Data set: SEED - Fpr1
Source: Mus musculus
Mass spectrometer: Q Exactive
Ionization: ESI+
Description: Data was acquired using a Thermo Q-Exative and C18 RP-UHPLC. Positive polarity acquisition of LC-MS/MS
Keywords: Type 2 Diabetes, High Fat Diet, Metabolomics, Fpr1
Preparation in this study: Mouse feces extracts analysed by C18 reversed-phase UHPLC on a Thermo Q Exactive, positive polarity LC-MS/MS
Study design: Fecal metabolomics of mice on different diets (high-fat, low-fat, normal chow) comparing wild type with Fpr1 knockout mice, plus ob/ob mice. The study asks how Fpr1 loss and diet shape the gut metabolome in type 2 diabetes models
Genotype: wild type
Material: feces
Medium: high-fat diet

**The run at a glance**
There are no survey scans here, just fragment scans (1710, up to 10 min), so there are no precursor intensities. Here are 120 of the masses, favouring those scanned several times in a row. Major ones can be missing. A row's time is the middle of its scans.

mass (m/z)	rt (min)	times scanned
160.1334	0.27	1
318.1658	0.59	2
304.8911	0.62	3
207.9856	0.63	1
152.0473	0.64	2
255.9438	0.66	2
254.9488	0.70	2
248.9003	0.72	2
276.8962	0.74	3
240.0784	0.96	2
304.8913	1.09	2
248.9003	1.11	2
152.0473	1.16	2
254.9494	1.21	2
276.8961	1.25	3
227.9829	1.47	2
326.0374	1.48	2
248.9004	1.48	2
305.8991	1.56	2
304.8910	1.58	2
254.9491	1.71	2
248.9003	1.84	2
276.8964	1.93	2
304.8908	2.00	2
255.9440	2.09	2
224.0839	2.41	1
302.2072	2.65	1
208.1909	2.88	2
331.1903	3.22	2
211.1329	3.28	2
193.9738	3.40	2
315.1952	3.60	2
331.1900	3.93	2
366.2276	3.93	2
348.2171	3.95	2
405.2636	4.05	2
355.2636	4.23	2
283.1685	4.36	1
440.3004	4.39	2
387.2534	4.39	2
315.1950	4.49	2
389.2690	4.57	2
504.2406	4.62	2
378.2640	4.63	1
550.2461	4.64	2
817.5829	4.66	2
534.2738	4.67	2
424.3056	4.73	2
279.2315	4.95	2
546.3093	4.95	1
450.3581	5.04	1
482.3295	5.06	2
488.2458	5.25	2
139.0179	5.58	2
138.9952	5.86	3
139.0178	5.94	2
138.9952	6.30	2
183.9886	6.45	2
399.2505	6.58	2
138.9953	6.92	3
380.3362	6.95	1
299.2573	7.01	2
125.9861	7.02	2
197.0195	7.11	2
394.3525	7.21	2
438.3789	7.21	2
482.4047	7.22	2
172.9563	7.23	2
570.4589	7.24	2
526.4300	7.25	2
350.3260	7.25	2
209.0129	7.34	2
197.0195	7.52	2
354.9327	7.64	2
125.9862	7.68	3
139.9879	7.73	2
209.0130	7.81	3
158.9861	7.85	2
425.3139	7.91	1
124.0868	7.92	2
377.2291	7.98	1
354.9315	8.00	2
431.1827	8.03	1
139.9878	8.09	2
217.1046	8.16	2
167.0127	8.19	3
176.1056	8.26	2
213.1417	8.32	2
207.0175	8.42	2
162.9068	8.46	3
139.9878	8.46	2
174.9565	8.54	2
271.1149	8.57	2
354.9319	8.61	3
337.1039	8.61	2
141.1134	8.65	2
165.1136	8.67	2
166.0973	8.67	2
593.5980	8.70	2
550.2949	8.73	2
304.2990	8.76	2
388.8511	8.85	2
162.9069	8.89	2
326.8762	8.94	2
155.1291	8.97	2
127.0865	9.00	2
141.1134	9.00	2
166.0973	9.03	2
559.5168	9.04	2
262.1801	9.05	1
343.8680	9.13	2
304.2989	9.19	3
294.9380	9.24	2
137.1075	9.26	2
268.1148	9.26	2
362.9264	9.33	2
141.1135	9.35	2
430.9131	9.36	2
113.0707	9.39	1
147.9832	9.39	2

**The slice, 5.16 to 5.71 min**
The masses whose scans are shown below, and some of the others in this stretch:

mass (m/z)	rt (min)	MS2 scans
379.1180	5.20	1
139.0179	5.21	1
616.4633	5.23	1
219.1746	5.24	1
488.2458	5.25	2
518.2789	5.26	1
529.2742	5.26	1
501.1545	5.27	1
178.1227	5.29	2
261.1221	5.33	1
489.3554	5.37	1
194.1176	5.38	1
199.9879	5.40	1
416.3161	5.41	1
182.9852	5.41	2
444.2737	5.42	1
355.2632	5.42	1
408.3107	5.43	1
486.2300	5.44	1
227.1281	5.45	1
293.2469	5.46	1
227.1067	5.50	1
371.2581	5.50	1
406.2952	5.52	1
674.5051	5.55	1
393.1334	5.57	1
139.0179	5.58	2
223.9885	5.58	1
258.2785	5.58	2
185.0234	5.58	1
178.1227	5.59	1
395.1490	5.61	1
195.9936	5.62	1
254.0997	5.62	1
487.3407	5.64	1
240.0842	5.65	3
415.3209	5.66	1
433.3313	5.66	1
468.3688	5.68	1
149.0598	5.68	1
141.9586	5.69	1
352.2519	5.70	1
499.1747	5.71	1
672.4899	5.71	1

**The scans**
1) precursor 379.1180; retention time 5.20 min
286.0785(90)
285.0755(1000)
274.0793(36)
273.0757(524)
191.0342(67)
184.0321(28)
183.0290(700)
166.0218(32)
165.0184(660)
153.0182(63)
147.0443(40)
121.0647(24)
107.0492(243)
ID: The ion is C22H19O6+.
Peaks: 285.0755 C16H13O5+ (loss of C6H6O); 273.0757 C15H13O5+ (loss of C7H6O); 191.0342 C10H7O4+ (loss of C12H12O2); 183.0290 C8H7O5+ (loss of C14H12O); 165.0184 C8H5O4+; 153.0182 C7H5O4+; 147.0443 C9H7O2+; 107.0492 C7H7O+

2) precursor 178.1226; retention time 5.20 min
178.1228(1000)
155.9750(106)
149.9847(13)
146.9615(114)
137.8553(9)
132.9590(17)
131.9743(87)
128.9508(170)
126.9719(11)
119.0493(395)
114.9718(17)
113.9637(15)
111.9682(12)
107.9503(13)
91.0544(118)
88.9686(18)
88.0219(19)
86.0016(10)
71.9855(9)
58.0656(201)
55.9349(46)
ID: The ion is C11H16NO+.
Peaks: 178.1228 C11H16NO+ precursor; 119.0493 C8H7O+ (loss of C3H9N); 91.0544 C7H7+ (loss of C4H9NO); 58.0656 C3H8N+ (loss of C8H8O)
Possible structures for C11H16NO [M]+ (probability): (2-formylphenyl)methyl-trimethylazanium, C[N+](C)(C)Cc1ccccc1C=O: 28%; trimethyl(phenacyl)azanium, C[N+](C)(C)CC(=O)c1ccccc1: 17%; (3-formylphenyl)methyl-trimethylazanium, C[N+](C)(C)Cc1cccc(C=O)c1: 11%; (4-formylphenyl)methyl-trimethylazanium, C[N+](C)(C)Cc1ccc(C=O)cc1: 7%; other: 37%

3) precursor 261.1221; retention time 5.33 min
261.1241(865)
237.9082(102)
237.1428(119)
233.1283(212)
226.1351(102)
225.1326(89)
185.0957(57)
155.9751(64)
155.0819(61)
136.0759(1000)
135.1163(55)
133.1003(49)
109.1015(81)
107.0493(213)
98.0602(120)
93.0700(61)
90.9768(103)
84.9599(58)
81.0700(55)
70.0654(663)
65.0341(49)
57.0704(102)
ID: [M+H]+ of C14H16N2O3. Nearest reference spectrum cyclo(tyrosyl-prolyl), O=C1NC(Cc2ccc(O)cc2)C(=O)N2CCCC12; the fit is partial, so an isomer is as likely.
Peaks: 261.1241 C14H17N2O3+ precursor; 233.1283 C13H17N2O2+ (loss of CO); 155.0819 C7H11N2O2+ (loss of C7H6O); 136.0759 C8H10NO+ (loss of C6H7NO2); 107.0493 C7H7O+ (loss of C7H10N2O2); 98.0602 C5H8NO+ (loss of C9H9NO2); 70.0654 C4H8N+ (loss of C10H9NO3)

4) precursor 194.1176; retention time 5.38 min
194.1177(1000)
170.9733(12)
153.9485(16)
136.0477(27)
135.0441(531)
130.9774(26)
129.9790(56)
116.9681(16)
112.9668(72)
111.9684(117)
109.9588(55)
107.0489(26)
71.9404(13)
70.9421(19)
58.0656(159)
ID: The ion is C11H16NO2+. A better scan would help confirm this.
Peaks: 194.1177 C11H16NO2+ precursor; 135.0441 C8H7O2+ (loss of C3H9N); 107.0489 C7H7O+ (loss of C4H9NO); 58.0656 C3H8N+ (loss of C8H8O2)

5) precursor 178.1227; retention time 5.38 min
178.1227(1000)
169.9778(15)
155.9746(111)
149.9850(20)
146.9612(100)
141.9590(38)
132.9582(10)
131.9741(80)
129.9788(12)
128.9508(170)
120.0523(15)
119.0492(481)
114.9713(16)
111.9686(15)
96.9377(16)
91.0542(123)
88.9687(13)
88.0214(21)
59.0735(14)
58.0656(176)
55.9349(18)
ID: The ion is C11H16NO+.
Peaks: 178.1227 C11H16NO+ precursor; 119.0492 C8H7O+ (loss of C3H9N); 91.0542 C7H7+ (loss of C4H9NO); 58.0656 C3H8N+ (loss of C8H8O)
Possible structures for C11H16NO [M]+ (probability): (2-formylphenyl)methyl-trimethylazanium, C[N+](C)(C)Cc1ccccc1C=O: 28%; trimethyl(phenacyl)azanium, C[N+](C)(C)CC(=O)c1ccccc1: 17%; (3-formylphenyl)methyl-trimethylazanium, C[N+](C)(C)Cc1cccc(C=O)c1: 11%; (4-formylphenyl)methyl-trimethylazanium, C[N+](C)(C)Cc1ccc(C=O)cc1: 7%; other: 37%

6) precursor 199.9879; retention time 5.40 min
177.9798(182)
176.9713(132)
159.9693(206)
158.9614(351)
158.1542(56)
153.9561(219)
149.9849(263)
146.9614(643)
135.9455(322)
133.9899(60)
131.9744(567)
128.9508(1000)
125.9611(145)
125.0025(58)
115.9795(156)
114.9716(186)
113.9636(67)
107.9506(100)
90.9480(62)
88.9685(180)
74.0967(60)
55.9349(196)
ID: Reads as inorganic or metal-containing ion.

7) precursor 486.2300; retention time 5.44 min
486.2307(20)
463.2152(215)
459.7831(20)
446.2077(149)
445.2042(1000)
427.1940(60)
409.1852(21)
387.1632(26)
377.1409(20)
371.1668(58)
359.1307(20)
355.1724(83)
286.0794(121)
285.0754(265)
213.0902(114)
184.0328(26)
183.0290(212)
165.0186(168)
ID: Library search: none. Formula candidates: C27H36NO5S+, score 0.33.

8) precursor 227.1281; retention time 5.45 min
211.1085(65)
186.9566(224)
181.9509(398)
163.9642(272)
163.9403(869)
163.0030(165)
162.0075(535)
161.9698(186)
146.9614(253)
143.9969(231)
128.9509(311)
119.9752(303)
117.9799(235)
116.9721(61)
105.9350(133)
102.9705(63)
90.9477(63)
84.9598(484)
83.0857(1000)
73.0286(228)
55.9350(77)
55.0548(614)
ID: [M+H]+ of C12H18O4; a weak lead is 1,6-Bis(acryloyloxy)hexane, C=CC(=O)OCCCCCCOC(=O)C=C or something close to it. Much of the strong signal is not assigned to this ion.

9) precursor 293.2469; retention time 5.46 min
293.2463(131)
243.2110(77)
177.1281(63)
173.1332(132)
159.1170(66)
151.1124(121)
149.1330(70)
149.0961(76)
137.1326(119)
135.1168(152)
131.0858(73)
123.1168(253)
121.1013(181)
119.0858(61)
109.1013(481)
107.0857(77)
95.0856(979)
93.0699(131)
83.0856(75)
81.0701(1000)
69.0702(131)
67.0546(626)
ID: Tentatively the lipid FA 18:3 methyl ester (C19H32O2, [M+H]+).
Peaks: 293.2463 C19H33O2+ precursor; 243.2110 C18H27+; 177.1281 C12H17O+ (loss of C7H16O); 159.1170 C12H15+; 151.1124 C10H15O+ (loss of C9H18O); 149.1330 C11H17+ (loss of C8H16O2); 149.0961 C10H13O+ (loss of C9H20O); 137.1326 C10H17+ (loss of C9H16O2); 135.1168 C10H15+ (loss of C9H18O2); 131.0858 C10H11+; 123.1168 C9H15+ (loss of C10H18O2); 121.1013 C9H13+ (loss of C10H20O2); 119.0858 C9H11+ (loss of C10H22O2); 109.1013 C8H13+ (loss of C11H20O2); 107.0857 C8H11+ (loss of C11H22O2); 95.0856 C7H11+ (loss of C12H22O2); 93.0699 C7H9+; 83.0856 C6H11+; 81.0701 C6H9+; 69.0702 C5H9+; 67.0546 C5H7+

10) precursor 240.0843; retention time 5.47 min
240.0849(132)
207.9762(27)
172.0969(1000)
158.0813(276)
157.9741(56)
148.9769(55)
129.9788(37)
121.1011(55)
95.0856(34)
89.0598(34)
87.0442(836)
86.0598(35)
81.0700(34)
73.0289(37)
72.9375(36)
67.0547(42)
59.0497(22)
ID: Ion formula probably C9H15NNaO5+. Another ion of the same compound would help confirm this.
Peaks: 240.0849 C9H15NNaO5+ precursor; 172.0969 C8H14NO3+ (loss of CHNaO2); 158.0813 C7H12NO3+ (loss of C2H3NaO2); 87.0442 C4H7O2+ (loss of C5H8NNaO3); 67.0547 C5H7+ (loss of C4H8NNaO5)

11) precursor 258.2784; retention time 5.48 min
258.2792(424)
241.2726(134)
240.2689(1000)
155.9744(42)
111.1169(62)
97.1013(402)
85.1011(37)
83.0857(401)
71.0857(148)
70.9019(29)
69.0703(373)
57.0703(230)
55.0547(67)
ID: Likely formula C16H35NO ([M+H]+, ion C16H36NO+).
Peaks: 258.2792 C16H36NO+ precursor; 240.2689 C16H34N+ (loss of H2O); 111.1169 C8H15+; 97.1013 C7H13+; 83.0857 C6H11+; 71.0857 C5H11+ (loss of C11H25NO); 69.0703 C5H9+; 57.0703 C4H9+; 55.0547 C4H7+
Possible structures for C16H35NO [M+H]+ (probability): 1-aminohexadecan-2-ol, CCCCCCCCCCCCCCC(O)CN: 22%; CCCCCCCCCCCCC(O)CCCN (in silico): 3%; other: 75%

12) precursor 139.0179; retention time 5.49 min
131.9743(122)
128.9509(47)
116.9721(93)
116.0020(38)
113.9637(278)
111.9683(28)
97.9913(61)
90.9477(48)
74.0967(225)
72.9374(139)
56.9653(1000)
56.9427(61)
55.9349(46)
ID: Reads as inorganic or metal-containing ion.

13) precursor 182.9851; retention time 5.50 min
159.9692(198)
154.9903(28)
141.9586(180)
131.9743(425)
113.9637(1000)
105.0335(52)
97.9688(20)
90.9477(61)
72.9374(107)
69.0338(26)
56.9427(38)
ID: Reads as inorganic or metal-containing ion.

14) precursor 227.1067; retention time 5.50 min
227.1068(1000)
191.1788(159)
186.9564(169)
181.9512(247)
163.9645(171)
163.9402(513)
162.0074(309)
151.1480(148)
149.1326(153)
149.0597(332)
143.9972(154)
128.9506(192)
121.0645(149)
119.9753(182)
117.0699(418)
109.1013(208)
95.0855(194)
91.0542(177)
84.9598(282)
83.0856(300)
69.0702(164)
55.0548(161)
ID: Likely formula C15H14O2 ([M+H]+, ion C15H15O2+).

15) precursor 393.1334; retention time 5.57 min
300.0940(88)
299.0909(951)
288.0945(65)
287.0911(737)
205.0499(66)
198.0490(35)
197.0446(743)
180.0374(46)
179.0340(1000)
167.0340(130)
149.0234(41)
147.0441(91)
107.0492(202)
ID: Likely formula C23H20O6 ([M+H]+, ion C23H21O6+). Likely class: Diarylheptanoids.
Peaks: 299.0909 C17H15O5+ (loss of C6H6O); 287.0911 C16H15O5+ (loss of C7H6O); 205.0499 C11H9O4+ (loss of C12H12O2); 197.0446 C9H9O5+ (loss of C14H12O); 179.0340 C9H7O4+; 167.0340 C8H7O4+; 149.0234 C8H5O3+; 147.0441 C9H7O2+; 107.0492 C7H7O+
Possible structures for C23H20O6 [M+H]+ (probability): COc1cc(O)c(Cc2ccccc2O)c(O)c1C(=O)C=Cc1ccc(O)cc1: 17%; methylphelligrin A, COc1cc2c(c(O)c1Cc1ccccc1O)C(=O)CC(c1ccc(O)cc1)O2: 14%; Methylphelligrin B, COc1cc(O)c2c(c1Cc1ccccc1O)OC(c1ccc(O)cc1)CC2=O: 11%; COc1cc(O)c(Cc2ccccc2O)c2c1C(=O)CC(c1ccc(O)cc1)O2 (in silico): 10%; other: 48%

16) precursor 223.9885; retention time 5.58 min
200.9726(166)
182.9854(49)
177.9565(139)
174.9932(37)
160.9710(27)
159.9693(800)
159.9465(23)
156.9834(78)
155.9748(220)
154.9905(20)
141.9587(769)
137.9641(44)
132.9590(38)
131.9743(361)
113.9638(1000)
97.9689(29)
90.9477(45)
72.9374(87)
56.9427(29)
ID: Reads as inorganic or metal-containing ion.

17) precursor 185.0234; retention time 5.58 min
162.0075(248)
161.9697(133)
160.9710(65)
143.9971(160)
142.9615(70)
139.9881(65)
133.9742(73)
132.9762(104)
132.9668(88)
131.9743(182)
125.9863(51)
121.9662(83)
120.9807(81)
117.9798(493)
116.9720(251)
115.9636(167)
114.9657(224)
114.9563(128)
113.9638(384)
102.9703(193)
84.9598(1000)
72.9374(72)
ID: Reads as inorganic or metal-containing ion.

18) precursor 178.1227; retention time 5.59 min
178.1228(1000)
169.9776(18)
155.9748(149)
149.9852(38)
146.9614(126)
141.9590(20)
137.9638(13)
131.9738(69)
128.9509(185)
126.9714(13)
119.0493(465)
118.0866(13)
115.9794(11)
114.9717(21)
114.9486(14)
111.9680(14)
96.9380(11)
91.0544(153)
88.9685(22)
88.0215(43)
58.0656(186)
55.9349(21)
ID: The ion is C11H16NO+.
Peaks: 178.1228 C11H16NO+ precursor; 119.0493 C8H7O+ (loss of C3H9N); 91.0544 C7H7+ (loss of C4H9NO); 58.0656 C3H8N+ (loss of C8H8O)
Possible structures for C11H16NO [M]+ (probability): (2-formylphenyl)methyl-trimethylazanium, C[N+](C)(C)Cc1ccccc1C=O: 28%; trimethyl(phenacyl)azanium, C[N+](C)(C)CC(=O)c1ccccc1: 17%; (3-formylphenyl)methyl-trimethylazanium, C[N+](C)(C)Cc1cccc(C=O)c1: 11%; (4-formylphenyl)methyl-trimethylazanium, C[N+](C)(C)Cc1ccc(C=O)cc1: 7%; other: 37%

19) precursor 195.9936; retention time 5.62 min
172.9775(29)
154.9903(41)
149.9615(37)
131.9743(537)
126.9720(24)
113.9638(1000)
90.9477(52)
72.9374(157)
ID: Reads as inorganic or metal-containing ion.

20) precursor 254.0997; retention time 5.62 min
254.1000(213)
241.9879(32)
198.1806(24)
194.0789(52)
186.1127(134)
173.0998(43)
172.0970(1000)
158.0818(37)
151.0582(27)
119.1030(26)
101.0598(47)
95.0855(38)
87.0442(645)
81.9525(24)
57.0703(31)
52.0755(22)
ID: [M+Na]+ of C10H17NO5; best candidate, uncertain: 2-[acetyl(2-acetyloxyethyl)amino]ethyl acetate, CC(=O)OCCN(CCOC(C)=O)C(C)=O. Likely class: Carboxylic acids and derivatives.
Peaks: 254.1000 C10H17NNaO5+ precursor; 194.0789 C8H13NNaO3+ (loss of C2H4O2); 186.1127 C9H16NO3+ (loss of CHNaO2); 172.0970 C8H14NO3+ (loss of C2H3NaO2); 101.0598 C5H9O2+ (loss of C5H8NNaO3); 87.0442 C4H7O2+ (loss of C6H10NNaO3)
Possible structures for C10H17NO5 [M+Na]+ (probability): 2-[acetyl(2-acetyloxyethyl)amino]ethyl acetate, CC(=O)OCCN(CCOC(C)=O)C(C)=O: 64%; other: 36%

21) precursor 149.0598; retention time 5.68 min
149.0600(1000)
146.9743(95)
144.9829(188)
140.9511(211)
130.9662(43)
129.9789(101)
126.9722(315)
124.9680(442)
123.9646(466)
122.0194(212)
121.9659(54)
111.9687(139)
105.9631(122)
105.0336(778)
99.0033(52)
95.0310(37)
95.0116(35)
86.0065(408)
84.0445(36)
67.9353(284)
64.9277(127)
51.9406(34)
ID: Ion formula probably C9H9O2+. Much of the strong signal is not assigned to this ion.

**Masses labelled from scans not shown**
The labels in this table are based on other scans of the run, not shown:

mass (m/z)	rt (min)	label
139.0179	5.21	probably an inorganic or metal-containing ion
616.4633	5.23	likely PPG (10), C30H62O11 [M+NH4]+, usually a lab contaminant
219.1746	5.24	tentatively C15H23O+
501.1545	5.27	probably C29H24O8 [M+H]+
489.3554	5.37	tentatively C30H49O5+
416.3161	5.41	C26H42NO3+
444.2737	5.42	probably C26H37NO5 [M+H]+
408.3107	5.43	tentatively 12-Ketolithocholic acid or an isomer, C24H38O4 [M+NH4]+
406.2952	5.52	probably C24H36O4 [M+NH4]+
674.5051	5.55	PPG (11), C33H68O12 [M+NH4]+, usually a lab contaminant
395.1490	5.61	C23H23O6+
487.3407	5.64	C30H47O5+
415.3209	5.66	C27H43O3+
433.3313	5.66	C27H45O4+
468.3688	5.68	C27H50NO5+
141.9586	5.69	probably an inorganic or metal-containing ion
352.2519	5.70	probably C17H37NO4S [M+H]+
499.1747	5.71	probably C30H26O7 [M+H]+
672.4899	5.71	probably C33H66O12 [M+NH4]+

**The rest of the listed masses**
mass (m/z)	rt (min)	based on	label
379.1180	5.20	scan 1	C22H19O6+
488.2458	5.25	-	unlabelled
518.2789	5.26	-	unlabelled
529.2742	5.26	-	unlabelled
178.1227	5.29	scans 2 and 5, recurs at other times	C11H16NO+ (perhaps background, or a peak's tail)
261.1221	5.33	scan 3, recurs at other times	tentatively cyclo(tyrosyl-prolyl) or an isomer, C14H16N2O3 [M+H]+ (perhaps background, or a peak's tail)
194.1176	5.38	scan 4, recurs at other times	probably C11H16NO2+ (perhaps background, or a peak's tail)
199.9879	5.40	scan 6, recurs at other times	probably an inorganic or metal-containing ion (perhaps background, or a peak's tail)
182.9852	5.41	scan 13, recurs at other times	probably an inorganic or metal-containing ion (perhaps background, or a peak's tail)
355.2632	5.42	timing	probably [M+H-2H2O]+ of the molecule that gives 408.3107 (tentatively 12-Ketolithocholic acid or an isomer)
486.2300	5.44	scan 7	unlabelled
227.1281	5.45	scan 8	tentatively 1,6-Bis(acryloyloxy)hexane or an isomer, C12H18O4 [M+H]+ (the spectrum may be mixed), usually a lab contaminant
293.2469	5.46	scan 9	tentatively FA 18:3 methyl ester, C19H32O2 [M+H]+
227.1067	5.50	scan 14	probably C15H14O2 [M+H]+
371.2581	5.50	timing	probably [M+H-H2O]+ of the molecule that gives 406.2952 (C24H36O4)
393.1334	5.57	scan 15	probably C23H20O6 [M+H]+
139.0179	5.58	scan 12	probably an inorganic or metal-containing ion
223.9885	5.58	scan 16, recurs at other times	probably an inorganic or metal-containing ion (perhaps background, or a peak's tail)
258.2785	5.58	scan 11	probably C16H35NO [M+H]+
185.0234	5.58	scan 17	probably an inorganic or metal-containing ion
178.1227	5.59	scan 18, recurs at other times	C11H16NO+ (perhaps background, or a peak's tail)
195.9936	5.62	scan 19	probably an inorganic or metal-containing ion
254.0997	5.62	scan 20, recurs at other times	tentatively 2-[acetyl(2-acetyloxyethyl)amino]ethyl acetate, C10H17NO5 [M+Na]+, usually a lab contaminant (perhaps background, or a peak's tail)
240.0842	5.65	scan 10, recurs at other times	tentatively C9H15NNaO5+ (perhaps background, or a peak's tail)
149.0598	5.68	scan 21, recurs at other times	tentatively C9H9O2+ (the spectrum may be mixed) (perhaps background, or a peak's tail)

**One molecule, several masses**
- At 5.43 min, 2 masses probably come from one molecule, tentatively 12-Ketolithocholic acid or an isomer (C24H38O4): 408.3107 [M+NH4]+ and 355.2632 [M+H-2H2O]+.
- At 5.52 min, 2 masses probably come from one molecule, C24H36O4: 406.2952 [M+NH4]+ and 371.2581 [M+H-H2O]+.